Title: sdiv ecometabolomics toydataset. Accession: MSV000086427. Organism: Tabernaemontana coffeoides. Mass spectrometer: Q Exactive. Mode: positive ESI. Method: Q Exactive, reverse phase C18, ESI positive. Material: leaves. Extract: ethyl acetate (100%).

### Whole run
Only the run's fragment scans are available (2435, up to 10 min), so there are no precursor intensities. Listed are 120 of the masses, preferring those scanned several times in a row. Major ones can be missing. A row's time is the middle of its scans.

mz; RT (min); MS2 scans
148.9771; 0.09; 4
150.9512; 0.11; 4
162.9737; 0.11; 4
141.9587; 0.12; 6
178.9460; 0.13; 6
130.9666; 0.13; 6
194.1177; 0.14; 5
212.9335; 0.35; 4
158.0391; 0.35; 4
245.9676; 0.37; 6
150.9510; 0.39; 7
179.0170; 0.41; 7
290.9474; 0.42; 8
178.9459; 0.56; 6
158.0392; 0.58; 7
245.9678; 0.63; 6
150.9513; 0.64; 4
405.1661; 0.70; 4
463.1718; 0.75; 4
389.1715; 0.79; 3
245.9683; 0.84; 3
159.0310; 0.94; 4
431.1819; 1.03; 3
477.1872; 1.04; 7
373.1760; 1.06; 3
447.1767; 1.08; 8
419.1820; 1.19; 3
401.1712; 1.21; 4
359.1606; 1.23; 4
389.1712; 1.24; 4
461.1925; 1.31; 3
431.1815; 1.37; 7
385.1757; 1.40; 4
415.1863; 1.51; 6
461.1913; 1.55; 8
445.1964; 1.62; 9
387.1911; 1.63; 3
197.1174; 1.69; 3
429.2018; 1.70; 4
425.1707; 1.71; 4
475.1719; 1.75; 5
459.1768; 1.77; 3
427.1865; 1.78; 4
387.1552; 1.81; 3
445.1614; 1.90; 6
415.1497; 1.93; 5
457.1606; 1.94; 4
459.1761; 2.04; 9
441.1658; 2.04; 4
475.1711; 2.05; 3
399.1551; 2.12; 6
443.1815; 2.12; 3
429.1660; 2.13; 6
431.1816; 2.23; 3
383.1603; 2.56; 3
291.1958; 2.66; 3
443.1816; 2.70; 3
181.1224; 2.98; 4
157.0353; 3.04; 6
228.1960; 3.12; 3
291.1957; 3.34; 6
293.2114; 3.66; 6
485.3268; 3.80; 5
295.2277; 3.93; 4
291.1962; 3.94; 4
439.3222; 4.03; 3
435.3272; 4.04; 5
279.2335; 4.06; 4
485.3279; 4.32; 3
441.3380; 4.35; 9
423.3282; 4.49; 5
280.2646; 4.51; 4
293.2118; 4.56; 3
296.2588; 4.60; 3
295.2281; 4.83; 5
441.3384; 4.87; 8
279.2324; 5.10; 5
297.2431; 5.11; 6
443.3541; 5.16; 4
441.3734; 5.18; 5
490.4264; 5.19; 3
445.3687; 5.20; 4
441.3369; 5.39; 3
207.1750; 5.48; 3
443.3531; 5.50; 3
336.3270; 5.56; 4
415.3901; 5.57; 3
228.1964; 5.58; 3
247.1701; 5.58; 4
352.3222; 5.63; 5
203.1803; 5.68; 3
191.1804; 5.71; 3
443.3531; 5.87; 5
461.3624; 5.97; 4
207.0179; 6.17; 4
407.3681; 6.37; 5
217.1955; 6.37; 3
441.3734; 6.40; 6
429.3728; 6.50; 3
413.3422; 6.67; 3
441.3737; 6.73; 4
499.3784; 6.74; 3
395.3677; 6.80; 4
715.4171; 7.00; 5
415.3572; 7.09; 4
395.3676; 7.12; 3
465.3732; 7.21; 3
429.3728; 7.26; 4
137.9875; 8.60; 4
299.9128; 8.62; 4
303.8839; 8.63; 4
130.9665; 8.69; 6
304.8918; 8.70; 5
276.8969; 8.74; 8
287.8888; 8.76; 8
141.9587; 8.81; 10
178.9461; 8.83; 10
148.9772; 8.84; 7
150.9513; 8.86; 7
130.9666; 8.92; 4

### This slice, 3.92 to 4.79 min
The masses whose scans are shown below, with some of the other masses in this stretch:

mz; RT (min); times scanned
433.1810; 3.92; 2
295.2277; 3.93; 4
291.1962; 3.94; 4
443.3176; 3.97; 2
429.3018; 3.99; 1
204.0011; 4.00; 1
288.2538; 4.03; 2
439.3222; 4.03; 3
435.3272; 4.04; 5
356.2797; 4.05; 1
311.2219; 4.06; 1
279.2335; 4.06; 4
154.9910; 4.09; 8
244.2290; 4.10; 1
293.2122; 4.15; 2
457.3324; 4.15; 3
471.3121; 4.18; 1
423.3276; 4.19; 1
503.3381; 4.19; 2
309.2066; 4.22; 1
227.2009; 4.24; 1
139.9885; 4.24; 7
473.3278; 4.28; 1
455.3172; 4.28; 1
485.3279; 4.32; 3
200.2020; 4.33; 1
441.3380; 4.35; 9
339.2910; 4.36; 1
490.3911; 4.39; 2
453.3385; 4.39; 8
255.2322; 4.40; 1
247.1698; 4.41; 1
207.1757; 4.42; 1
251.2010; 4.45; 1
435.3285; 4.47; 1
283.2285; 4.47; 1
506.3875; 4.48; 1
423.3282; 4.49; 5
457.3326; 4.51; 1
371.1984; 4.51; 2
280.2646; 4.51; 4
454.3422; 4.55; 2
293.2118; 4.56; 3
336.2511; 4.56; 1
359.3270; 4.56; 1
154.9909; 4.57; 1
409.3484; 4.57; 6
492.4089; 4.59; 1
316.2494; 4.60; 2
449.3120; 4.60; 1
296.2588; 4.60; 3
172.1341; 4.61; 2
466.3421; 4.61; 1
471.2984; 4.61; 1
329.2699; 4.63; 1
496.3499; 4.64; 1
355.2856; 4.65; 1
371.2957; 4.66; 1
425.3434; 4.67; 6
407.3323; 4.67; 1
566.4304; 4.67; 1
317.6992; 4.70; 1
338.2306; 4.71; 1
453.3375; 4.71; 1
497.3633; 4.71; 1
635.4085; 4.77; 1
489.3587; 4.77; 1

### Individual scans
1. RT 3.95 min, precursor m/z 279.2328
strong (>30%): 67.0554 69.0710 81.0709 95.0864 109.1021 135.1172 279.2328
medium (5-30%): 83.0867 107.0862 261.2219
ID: The ion is C18H31O2+. Class: Fatty Acyls.
Assigned peaks:
  67.0554 = C5H7+
  69.0710 = C5H9+
  81.0709 = C6H9+
  83.0867 = C6H11+
  95.0864 = C7H11+
  107.0862 = C8H11+
  109.1021 = C8H13+
  135.1172 = C10H15+
  261.2219 = C18H29O+
  279.2328 = precursor

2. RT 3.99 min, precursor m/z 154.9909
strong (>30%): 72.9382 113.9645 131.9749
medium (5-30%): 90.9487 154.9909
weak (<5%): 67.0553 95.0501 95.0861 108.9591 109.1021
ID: Likely inorganic or metal-containing ion.

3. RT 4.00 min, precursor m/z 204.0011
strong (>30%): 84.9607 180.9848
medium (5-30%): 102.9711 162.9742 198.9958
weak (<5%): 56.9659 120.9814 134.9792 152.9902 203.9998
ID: Likely inorganic or metal-containing ion.

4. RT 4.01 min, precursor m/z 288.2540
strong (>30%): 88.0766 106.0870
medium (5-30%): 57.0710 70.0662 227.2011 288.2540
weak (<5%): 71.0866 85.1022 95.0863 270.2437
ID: Lauryl diethanolamide, C16H33NO3, [M+H]+, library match (level 2). SMILES CCCCCCCCCCCC(=O)N(CCO)CCO Chain, branch and double-bond positions are not determined. (Lipids and lipid-like molecules > Fatty Acyls).
Assigned peaks:
  57.0710 = C4H9+
  70.0662 = C4H8N+
  71.0866 = C5H11+
  85.1022 = C6H13+
  88.0766 = C4H10NO+
  95.0863 = C7H11+
  106.0870 = C4H12NO2+
  227.2011 = C14H27O2+
  270.2437 = C16H32NO2+
  288.2540 = precursor

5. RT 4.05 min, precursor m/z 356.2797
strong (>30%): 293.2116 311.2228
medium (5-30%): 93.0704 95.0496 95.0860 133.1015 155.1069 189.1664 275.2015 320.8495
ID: Tentative composition C20H38NO4+. Class: Fatty Acyls.
Assigned peaks:
  93.0704 = C7H9+
  95.0496 = C6H7O+
  95.0860 = C7H11+
  133.1015 = C10H13+
  155.1069 = C9H15O2+
  275.2015 = C18H27O2+
  293.2116 = C18H29O3+
  311.2228 = C18H31O4+

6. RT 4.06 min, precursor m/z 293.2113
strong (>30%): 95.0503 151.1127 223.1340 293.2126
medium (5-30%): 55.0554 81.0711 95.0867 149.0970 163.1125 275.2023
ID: The ion is C18H29O3+.
Assigned peaks:
  55.0554 = C4H7+
  81.0711 = C6H9+
  95.0503 = C6H7O+
  95.0867 = C7H11+
  149.0970 = C10H13O+
  151.1127 = C10H15O+
  163.1125 = C11H15O+
  223.1340 = C13H19O3+
  275.2023 = C18H27O2+
  293.2126 = precursor

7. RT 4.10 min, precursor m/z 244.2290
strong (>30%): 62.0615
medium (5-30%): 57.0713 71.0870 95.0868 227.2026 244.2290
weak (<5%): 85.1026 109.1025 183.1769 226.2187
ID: Tentative composition C14H30NO2+. This scan alone may not settle the call.
Assigned peaks:
  57.0713 = C4H9+
  62.0615 = C2H8NO+
  71.0870 = C5H11+
  85.1026 = C6H13+
  95.0868 = C7H11+
  226.2187 = C14H28NO+
  227.2026 = C14H27O2+
  244.2290 = precursor
Chance of each structure for C14H29NO2 [M+H]+:
  N-lauroylethanolamine, CCCCCCCCCCCC(=O)NCCO: 49%
  other: 51%

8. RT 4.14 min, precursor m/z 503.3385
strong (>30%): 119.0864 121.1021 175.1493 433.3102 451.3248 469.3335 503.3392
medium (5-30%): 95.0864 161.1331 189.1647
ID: The ion is C30H47O6+.
Assigned peaks:
  95.0864 = C7H11+
  119.0864 = C9H11+
  161.1331 = C12H17+
  175.1493 = C13H19+
  189.1647 = C14H21+
  503.3392 = precursor

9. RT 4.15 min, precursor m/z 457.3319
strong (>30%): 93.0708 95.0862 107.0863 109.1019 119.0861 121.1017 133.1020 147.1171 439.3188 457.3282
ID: The ion is C29H45O4+.
Assigned peaks:
  93.0708 = C7H9+
  95.0862 = C7H11+
  107.0863 = C8H11+
  109.1019 = C8H13+
  119.0861 = C9H11+
  133.1020 = C10H13+
  147.1171 = C11H15+
  457.3282 = precursor
Chance of each structure for C29H44O4 [M+H]+:
  CC(C)=CCCC1=C2C(CC3(C)C2CC(O)C2C4(C)CCC(O)C(C)C4CCC23C)OC1=O: 10%
  other: 90%

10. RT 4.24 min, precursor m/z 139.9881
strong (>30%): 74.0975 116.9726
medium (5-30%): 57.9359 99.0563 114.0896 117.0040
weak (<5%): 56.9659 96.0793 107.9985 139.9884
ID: Likely inorganic or metal-containing ion. This scan alone may not settle the call.

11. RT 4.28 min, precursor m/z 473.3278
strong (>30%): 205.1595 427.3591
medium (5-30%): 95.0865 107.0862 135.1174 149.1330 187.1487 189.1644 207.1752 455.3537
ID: Tentative composition C29H45O5+. Another ion of the same compound would help confirm this. Some main peaks are unassigned, so the spectrum may be mixed.

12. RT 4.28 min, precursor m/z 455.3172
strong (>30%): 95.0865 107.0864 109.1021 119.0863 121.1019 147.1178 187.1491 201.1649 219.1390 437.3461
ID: The ion is C29H43O4+.
Assigned peaks:
  95.0865 = C7H11+
  107.0864 = C8H11+
  109.1021 = C8H13+
  119.0863 = C9H11+
  147.1178 = C11H15+
  187.1491 = C14H19+
  201.1649 = C15H21+
  219.1390 = C14H19O2+

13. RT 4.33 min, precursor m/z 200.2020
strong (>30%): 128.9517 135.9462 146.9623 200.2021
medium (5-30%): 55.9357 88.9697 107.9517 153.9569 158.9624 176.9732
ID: Tentative composition C12H26NO+. Some main peaks are unassigned, so the spectrum may be mixed.

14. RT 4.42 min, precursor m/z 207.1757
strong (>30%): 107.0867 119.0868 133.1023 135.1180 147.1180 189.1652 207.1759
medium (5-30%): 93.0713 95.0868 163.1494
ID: Level 3: related to the [M+H-2H2O]+ ion of 12-Hydroxy lauric acid, O=C(O)CCCCCCCCCCCO, with +C2H2 (+26.0157 Da). That gives C14H23O+. Likely change: C2H2 more (two carbons and a double bond). The scaffold is a hypothesis.
Assigned peaks:
  93.0713 = C7H9+
  95.0868 = C7H11+
  107.0867 = C8H11+
  119.0868 = C9H11+
  133.1023 = C10H13+
  135.1180 = C10H15+
  147.1180 = C11H15+
  163.1494 = C12H19+
  189.1652 = C14H21+
  207.1759 = precursor

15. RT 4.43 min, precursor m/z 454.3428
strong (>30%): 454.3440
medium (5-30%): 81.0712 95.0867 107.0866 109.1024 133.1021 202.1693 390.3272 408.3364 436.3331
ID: [M+H-H2O]+ of C30H46O4; best candidate, uncertain: enoxolone, CC1(C(=O)O)CCC2(C)CCC3(C)C(=CC(=O)C4C5(C)CCC(O)C(C)(C)C5CCC43C)C2C1. The selected precursor is its M+1 isotope peak.

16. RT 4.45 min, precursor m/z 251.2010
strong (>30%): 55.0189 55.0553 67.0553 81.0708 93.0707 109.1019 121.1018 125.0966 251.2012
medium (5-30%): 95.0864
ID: The ion is C16H27O2+.
Assigned peaks:
  55.0189 = C3H3O+
  55.0553 = C4H7+
  67.0553 = C5H7+
  81.0708 = C6H9+
  93.0707 = C7H9+
  95.0864 = C7H11+
  109.1019 = C8H13+
  125.0966 = C8H13O+
  251.2012 = precursor

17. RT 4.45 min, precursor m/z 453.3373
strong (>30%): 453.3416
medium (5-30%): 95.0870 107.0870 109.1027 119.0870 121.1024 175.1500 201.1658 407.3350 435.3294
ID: The ion is C30H45O3+. Class: Prenol lipids.
Assigned peaks:
  95.0870 = C7H11+
  107.0870 = C8H11+
  109.1027 = C8H13+
  119.0870 = C9H11+
  175.1500 = C13H19+
  201.1658 = C15H21+
  407.3350 = C29H43O+
  435.3294 = C30H43O2+
  453.3416 = precursor

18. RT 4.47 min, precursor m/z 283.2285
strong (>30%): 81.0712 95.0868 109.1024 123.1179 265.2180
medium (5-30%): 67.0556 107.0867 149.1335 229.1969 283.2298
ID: The ion is C17H31O3+.
Assigned peaks:
  67.0556 = C5H7+
  81.0712 = C6H9+
  95.0868 = C7H11+
  107.0867 = C8H11+
  109.1024 = C8H13+
  123.1179 = C9H15+
  149.1335 = C11H17+
  229.1969 = C17H25+
  265.2180 = C17H29O2+
  283.2298 = precursor

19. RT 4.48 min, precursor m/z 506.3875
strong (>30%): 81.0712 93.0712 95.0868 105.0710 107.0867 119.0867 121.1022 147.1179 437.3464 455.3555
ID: C30H52NO5+; most likely C30H48O5 as [M+NH4]+. No structure assigned.
Assigned peaks:
  81.0712 = C6H9+
  93.0712 = C7H9+
  95.0868 = C7H11+
  105.0710 = C8H9+
  107.0867 = C8H11+
  119.0867 = C9H11+
  147.1179 = C11H15+
Chance of each structure for C30H48O5 [M+NH4]+:
  C=C(CC(=O)OO)C1CCC2C3(C)CCC(C(C)CC=CC(C)(C)OO)C3(C)CCC23CC13CC: 6%
  Ganoderiol D, CC(CCC(O)C(C)(O)CO)C1CCC2(C)C3=C(CCC12C)C1(C)CCC(=O)C(C)(C)C1CC3=O: 4%
  other: 90%

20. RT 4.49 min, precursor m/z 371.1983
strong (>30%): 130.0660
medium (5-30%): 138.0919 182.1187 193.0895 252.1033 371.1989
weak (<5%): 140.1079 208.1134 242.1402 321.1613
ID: C21H27N2O4+; most likely C21H26N2O4 as [M+H]+. No structure assigned.
Assigned peaks:
  130.0660 = C9H8N+
  138.0919 = C8H12NO+
  140.1079 = C8H14NO+
  182.1187 = C10H16NO2+
  208.1134 = C15H14N+
  242.1402 = C12H20NO4+
  252.1033 = C16H14NO2+
  321.1613 = C20H21N2O2+
  371.1989 = precursor

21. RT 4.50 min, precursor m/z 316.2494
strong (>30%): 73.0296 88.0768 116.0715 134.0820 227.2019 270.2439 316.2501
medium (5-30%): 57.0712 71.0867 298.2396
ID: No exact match. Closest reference: Lauryl diethanolamide, CCCCCCCCCCCC(=O)N(CCO)CCO ([M+H]+ 288.2533), shifted by +27.9949 (+CO). So [M+H]+ of C17H33NO4. The scaffold is a hypothesis.
Assigned peaks:
  57.0712 = C4H9+
  71.0867 = C5H11+
  73.0296 = C3H5O2+
  88.0768 = C4H10NO+
  116.0715 = C5H10NO2+
  134.0820 = C5H12NO3+
  227.2019 = C14H27O2+
  270.2439 = C16H32NO2+
  298.2396 = C17H32NO3+
  316.2501 = precursor

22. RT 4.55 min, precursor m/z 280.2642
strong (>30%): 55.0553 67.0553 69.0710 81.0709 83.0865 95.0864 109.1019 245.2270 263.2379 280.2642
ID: A weak lead: FA 18:2 amide, C18H33NO, [M+H]+.
Assigned peaks:
  55.0553 = C4H7+
  67.0553 = C5H7+
  69.0710 = C5H9+
  81.0709 = C6H9+
  83.0865 = C6H11+
  95.0864 = C7H11+
  109.1019 = C8H13+
  245.2270 = C18H29+
  263.2379 = C18H31O+
  280.2642 = precursor

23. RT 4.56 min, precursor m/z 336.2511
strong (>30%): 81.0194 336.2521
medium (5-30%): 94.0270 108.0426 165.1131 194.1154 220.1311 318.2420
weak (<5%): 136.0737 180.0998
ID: C18H35NNaO3+; most likely C18H35NO3 as [M+Na]+. No structure assigned.
Assigned peaks:
  94.0270 = C3H5NNaO+
  108.0426 = C4H7NNaO+
  136.0737 = C6H11NNaO+
  180.0998 = C8H15NNaO2+
  194.1154 = C9H17NNaO2+
  220.1311 = C11H19NNaO2+
  318.2420 = C18H33NNaO2+
  336.2521 = precursor

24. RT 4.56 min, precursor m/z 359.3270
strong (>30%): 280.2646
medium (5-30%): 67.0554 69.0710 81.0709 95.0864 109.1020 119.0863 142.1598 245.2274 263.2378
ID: Formula candidates: C20H43N2O3+ 0.52. Assuming C20H43N2O3+: assigned ions: 280.2646 C18H34NO+, 263.2378 C18H31O+, 245.2274 C18H29+, 142.1598 C9H20N+, 119.0863 C9H11+, 109.1020 C8H13+, 95.0864 C7H11+, 81.0709 C6H9+, 69.0710 C5H9+, 67.0554 C5H7+.

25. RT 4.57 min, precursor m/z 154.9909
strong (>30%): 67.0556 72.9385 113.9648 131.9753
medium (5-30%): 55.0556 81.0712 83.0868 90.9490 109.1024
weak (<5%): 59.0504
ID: Likely iron adduct ion: FeC4H7N2O+.

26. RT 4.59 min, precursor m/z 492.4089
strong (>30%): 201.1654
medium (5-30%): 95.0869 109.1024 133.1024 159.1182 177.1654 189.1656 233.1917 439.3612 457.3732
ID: C30H54NO4+; most likely C30H50O4 as [M+NH4]+. No structure assigned. Class: Prenol lipids.
Assigned peaks:
  95.0869 = C7H11+
  109.1024 = C8H13+
  133.1024 = C10H13+
  159.1182 = C12H15+
  177.1654 = C13H21+
  189.1656 = C14H21+
  201.1654 = C15H21+
  233.1917 = C16H25O+
  439.3612 = C30H47O2+
Chance of each structure for C30H50O4 [M+NH4]+:
  Soyasapogenol A, CC1(C)CC2C3=CCC4C5(C)CCC(O)C(C)(CO)C5CCC4(C)C3(C)CCC2(C)C(O)C1O: 18%
  CC1(C)CC2C3=CCC4C5(C)CC(O)C(O)C(C)(C)C5CCC4(C)C3(C)C(O)CC2(C)CC1O: 3%
  other: 79%

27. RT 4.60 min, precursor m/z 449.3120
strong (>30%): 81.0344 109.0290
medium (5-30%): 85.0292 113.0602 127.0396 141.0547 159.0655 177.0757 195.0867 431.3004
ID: Formula candidates: C23H45O8+ 0.81. If right, neutral C23H44O8, [M+H]+. Assuming C23H45O8+: fragment formulas: 431.3004 C23H43O7+, 195.0867 C7H15O6+, 177.0757 C7H13O5+, 159.0655 C7H11O4+, 141.0547 C7H9O3+, 127.0396 C6H7O3+, 113.0602 C6H9O2+, 109.0290 C6H5O2+, 85.0292 C4H5O2+, 81.0344 C5H5O+.

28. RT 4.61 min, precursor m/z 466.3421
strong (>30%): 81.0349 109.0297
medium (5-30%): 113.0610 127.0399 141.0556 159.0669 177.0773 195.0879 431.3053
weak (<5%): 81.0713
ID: Losses from the precursor: H2O + NH3 to 431.3053. Low-mass fragments fit 113.0610 C6H9O2+, 109.0297 C6H5O2+, 81.0349 C5H5O+.

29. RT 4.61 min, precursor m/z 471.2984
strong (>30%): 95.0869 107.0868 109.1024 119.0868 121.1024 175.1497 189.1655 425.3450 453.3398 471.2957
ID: Low-mass fragments fit 119.0868 C9H11+, 109.1024 C8H13+, 107.0868 C8H11+, 95.0869 C7H11+.

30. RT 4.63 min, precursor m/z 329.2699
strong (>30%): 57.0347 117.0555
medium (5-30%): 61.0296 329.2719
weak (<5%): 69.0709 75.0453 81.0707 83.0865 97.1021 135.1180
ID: Tentative composition C19H37O4+.
Assigned peaks:
  57.0347 = C3H5O+
  61.0296 = C2H5O2+
  117.0555 = C5H9O3+
  329.2719 = precursor

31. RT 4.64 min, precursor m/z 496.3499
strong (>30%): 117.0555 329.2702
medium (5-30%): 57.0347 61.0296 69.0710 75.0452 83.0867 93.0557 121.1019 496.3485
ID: Formula candidates: C24H50NO9+ 0.34. Low-mass fragments fit 117.0555 C5H9O3+, 93.0557 C3H9O3+, 83.0867 C6H11+, 75.0452 C3H7O2+, 69.0710 C5H9+, 61.0296 C2H5O2+, 57.0347 C3H5O+.

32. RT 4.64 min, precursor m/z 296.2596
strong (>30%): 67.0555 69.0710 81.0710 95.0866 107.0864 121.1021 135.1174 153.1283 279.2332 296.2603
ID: The ion is C18H34NO2+.
Assigned peaks:
  67.0555 = C5H7+
  69.0710 = C5H9+
  81.0710 = C6H9+
  95.0866 = C7H11+
  107.0864 = C8H11+
  135.1174 = C10H15+
  153.1283 = C10H17O+
  279.2332 = C18H31O2+
  296.2603 = precursor

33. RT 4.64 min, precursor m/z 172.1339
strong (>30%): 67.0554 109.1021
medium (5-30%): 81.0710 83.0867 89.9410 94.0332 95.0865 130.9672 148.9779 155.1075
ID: C9H18NO2+; most likely C9H14O2 as [M+NH4]+. No structure assigned.
Assigned peaks:
  67.0554 = C5H7+
  81.0710 = C6H9+
  83.0867 = C6H11+
  95.0865 = C7H11+
  109.1021 = C8H13+
  155.1075 = C9H15O2+

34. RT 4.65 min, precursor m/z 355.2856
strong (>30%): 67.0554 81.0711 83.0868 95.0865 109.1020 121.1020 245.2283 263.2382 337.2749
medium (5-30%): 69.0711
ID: C21H39O4+; most likely C21H38O4 as [M+H]+. No structure assigned.
Assigned peaks:
  67.0554 = C5H7+
  69.0711 = C5H9+
  81.0711 = C6H9+
  83.0868 = C6H11+
  95.0865 = C7H11+
  109.1020 = C8H13+
  245.2283 = C18H29+
  263.2382 = C18H31O+
  337.2749 = C21H37O3+

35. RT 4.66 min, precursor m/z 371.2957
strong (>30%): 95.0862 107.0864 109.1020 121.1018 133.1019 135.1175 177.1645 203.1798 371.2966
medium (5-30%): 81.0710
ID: Level 3: related to the [M+H-2H2O]+ ion of Obeticholic acid, CCC1C(O)C2C3CCC(C(C)CCC(=O)O)C3(C)CCC2C2(C)CCC(O)CC12, with -CH2 (-14.0157 Da). Ion formula C25H39O2+. The scaffold is a hypothesis.
Assigned peaks:
  81.0710 = C6H9+
  95.0862 = C7H11+
  107.0864 = C8H11+
  109.1020 = C8H13+
  133.1019 = C10H13+
  135.1175 = C10H15+
  177.1645 = C13H21+
  203.1798 = C15H23+
  371.2966 = precursor

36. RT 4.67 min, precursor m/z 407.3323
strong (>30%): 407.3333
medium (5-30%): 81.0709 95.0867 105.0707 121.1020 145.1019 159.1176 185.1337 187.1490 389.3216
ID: The ion is C29H43O+.
Assigned peaks:
  81.0709 = C6H9+
  95.0867 = C7H11+
  105.0707 = C8H9+
  145.1019 = C11H13+
  159.1176 = C12H15+
  185.1337 = C14H17+
  187.1490 = C14H19+
  389.3216 = C29H41+
  407.3333 = precursor

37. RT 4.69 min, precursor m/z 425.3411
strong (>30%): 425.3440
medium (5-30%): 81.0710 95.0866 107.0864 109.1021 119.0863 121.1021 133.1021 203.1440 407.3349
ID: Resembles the [M+H-H2O]+ spectrum of 24-oxocholesterol (LMST01010133) (CC(C)C(=O)CCC(C)C1CCC2C3CC=C4CC(O)CCC4(C)C3CCC12C, m/z 383.3308); the precursor differs by +C2H2O. Ion formula C29H45O2+. The link is tentative.
Assigned peaks:
  81.0710 = C6H9+
  95.0866 = C7H11+
  107.0864 = C8H11+
  109.1021 = C8H13+
  119.0863 = C9H11+
  133.1021 = C10H13+
  203.1440 = C14H19O+
  407.3349 = C29H43O+
  425.3440 = precursor

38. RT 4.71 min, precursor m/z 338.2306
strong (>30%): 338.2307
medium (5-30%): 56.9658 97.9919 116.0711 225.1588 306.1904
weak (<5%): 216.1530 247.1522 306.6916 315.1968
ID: The ion is C17H33NNaO4+. Another ion of the same compound would help confirm this.

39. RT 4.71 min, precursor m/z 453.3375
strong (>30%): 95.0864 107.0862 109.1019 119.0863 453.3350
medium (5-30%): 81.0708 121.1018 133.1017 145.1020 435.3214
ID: The ion is C30H45O3+. Class: Prenol lipids.
Assigned peaks:
  81.0708 = C6H9+
  95.0864 = C7H11+
  107.0862 = C8H11+
  109.1019 = C8H13+
  119.0863 = C9H11+
  133.1017 = C10H13+
  145.1020 = C11H13+
  453.3350 = precursor

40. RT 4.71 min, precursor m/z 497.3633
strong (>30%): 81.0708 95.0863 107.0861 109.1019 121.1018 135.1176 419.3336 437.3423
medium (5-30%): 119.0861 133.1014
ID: The ion is C32H49O4+. Class: Prenol lipids.
Assigned peaks:
  81.0708 = C6H9+
  95.0863 = C7H11+
  107.0861 = C8H11+
  109.1019 = C8H13+
  119.0861 = C9H11+
  133.1014 = C10H13+
  135.1176 = C10H15+
  419.3336 = C30H43O+
  437.3423 = C30H45O2+

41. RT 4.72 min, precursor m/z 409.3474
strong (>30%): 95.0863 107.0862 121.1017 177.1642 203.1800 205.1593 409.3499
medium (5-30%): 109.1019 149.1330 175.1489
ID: The ion is C29H45O+. Class: Prenol lipids.
Assigned peaks:
  95.0863 = C7H11+
  107.0862 = C8H11+
  109.1019 = C8H13+
  149.1330 = C11H17+
  175.1489 = C13H19+
  177.1642 = C13H21+
  203.1800 = C15H23+
  205.1593 = C14H21O+
  409.3499 = precursor

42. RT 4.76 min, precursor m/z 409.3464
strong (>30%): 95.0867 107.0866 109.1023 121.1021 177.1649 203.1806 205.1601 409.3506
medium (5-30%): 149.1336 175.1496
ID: The ion is C29H45O+. Class: Prenol lipids.
Assigned peaks:
  95.0867 = C7H11+
  107.0866 = C8H11+
  109.1023 = C8H13+
  149.1336 = C11H17+
  175.1496 = C13H19+
  177.1649 = C13H21+
  203.1806 = C15H23+
  205.1601 = C14H21O+
  409.3506 = precursor

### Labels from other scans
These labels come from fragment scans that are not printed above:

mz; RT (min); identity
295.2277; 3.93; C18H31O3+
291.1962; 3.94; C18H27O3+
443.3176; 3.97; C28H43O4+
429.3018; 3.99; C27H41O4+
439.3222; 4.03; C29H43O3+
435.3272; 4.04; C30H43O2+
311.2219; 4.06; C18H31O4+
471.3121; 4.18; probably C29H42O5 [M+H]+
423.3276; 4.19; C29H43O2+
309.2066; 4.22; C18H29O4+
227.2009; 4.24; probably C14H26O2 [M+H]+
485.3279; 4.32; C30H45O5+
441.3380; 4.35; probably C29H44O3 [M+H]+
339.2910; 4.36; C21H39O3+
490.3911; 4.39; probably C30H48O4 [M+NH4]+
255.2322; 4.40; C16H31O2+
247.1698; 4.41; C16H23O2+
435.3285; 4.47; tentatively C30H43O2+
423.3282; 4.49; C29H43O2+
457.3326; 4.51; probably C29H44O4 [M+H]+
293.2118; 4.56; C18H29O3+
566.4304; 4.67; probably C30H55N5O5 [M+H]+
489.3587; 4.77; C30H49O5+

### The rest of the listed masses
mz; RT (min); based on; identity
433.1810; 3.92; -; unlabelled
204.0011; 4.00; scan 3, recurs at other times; probably an inorganic or metal-containing ion (perhaps background, or a peak's tail)
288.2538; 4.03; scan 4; putatively Lauryl diethanolamide or an isomer, C16H33NO3 [M+H]+, usually a lab contaminant
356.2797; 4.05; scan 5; tentatively C20H38NO4+
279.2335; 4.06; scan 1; C18H31O2+
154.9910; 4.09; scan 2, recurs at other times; probably an inorganic or metal-containing ion (perhaps background, or a peak's tail)
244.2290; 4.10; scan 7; tentatively C14H30NO2+
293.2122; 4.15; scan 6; C18H29O3+
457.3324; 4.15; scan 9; C29H45O4+
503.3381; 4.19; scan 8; C30H47O6+
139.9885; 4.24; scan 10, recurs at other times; probably an inorganic or metal-containing ion (perhaps background, or a peak's tail)
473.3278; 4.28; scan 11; tentatively C29H45O5+ (the spectrum may be mixed)
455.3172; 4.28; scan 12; C29H43O4+
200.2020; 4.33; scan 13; tentatively C12H26NO+ (the spectrum may be mixed)
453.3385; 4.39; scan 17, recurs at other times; C30H45O3+ (perhaps background, or a peak's tail)
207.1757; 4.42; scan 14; C14H23O+
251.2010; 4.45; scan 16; C16H27O2+
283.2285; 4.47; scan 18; C17H31O3+
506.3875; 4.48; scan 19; probably C30H48O5 [M+NH4]+
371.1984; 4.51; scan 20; probably C21H26N2O4 [M+H]+
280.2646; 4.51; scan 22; tentatively FA 18:2 amide, C18H33NO [M+H]+
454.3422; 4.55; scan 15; perhaps an isotope peak of C30H45O3+
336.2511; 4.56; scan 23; probably C18H35NO3 [M+Na]+
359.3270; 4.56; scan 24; unlabelled
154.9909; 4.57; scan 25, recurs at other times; probably an iron adduct ion (perhaps background, or a peak's tail)
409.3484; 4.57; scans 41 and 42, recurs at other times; C29H45O+ (perhaps background, or a peak's tail)
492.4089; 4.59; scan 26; probably C30H50O4 [M+NH4]+
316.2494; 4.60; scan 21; probably C17H33NO4 [M+H]+
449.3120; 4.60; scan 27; unlabelled
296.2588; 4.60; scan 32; C18H34NO2+
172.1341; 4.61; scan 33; probably C9H14O2 [M+NH4]+
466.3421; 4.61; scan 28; unlabelled
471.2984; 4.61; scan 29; unlabelled
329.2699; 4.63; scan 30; tentatively C19H37O4+
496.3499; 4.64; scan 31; unlabelled
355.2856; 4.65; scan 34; probably C21H38O4 [M+H]+
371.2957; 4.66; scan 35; C25H39O2+
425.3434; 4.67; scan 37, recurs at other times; C29H45O2+ (perhaps background, or a peak's tail)
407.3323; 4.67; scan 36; C29H43O+
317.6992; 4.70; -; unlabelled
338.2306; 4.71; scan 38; probably C17H33NNaO4+
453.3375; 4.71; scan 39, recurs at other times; C30H45O3+ (perhaps background, or a peak's tail)
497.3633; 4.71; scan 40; C32H49O4+
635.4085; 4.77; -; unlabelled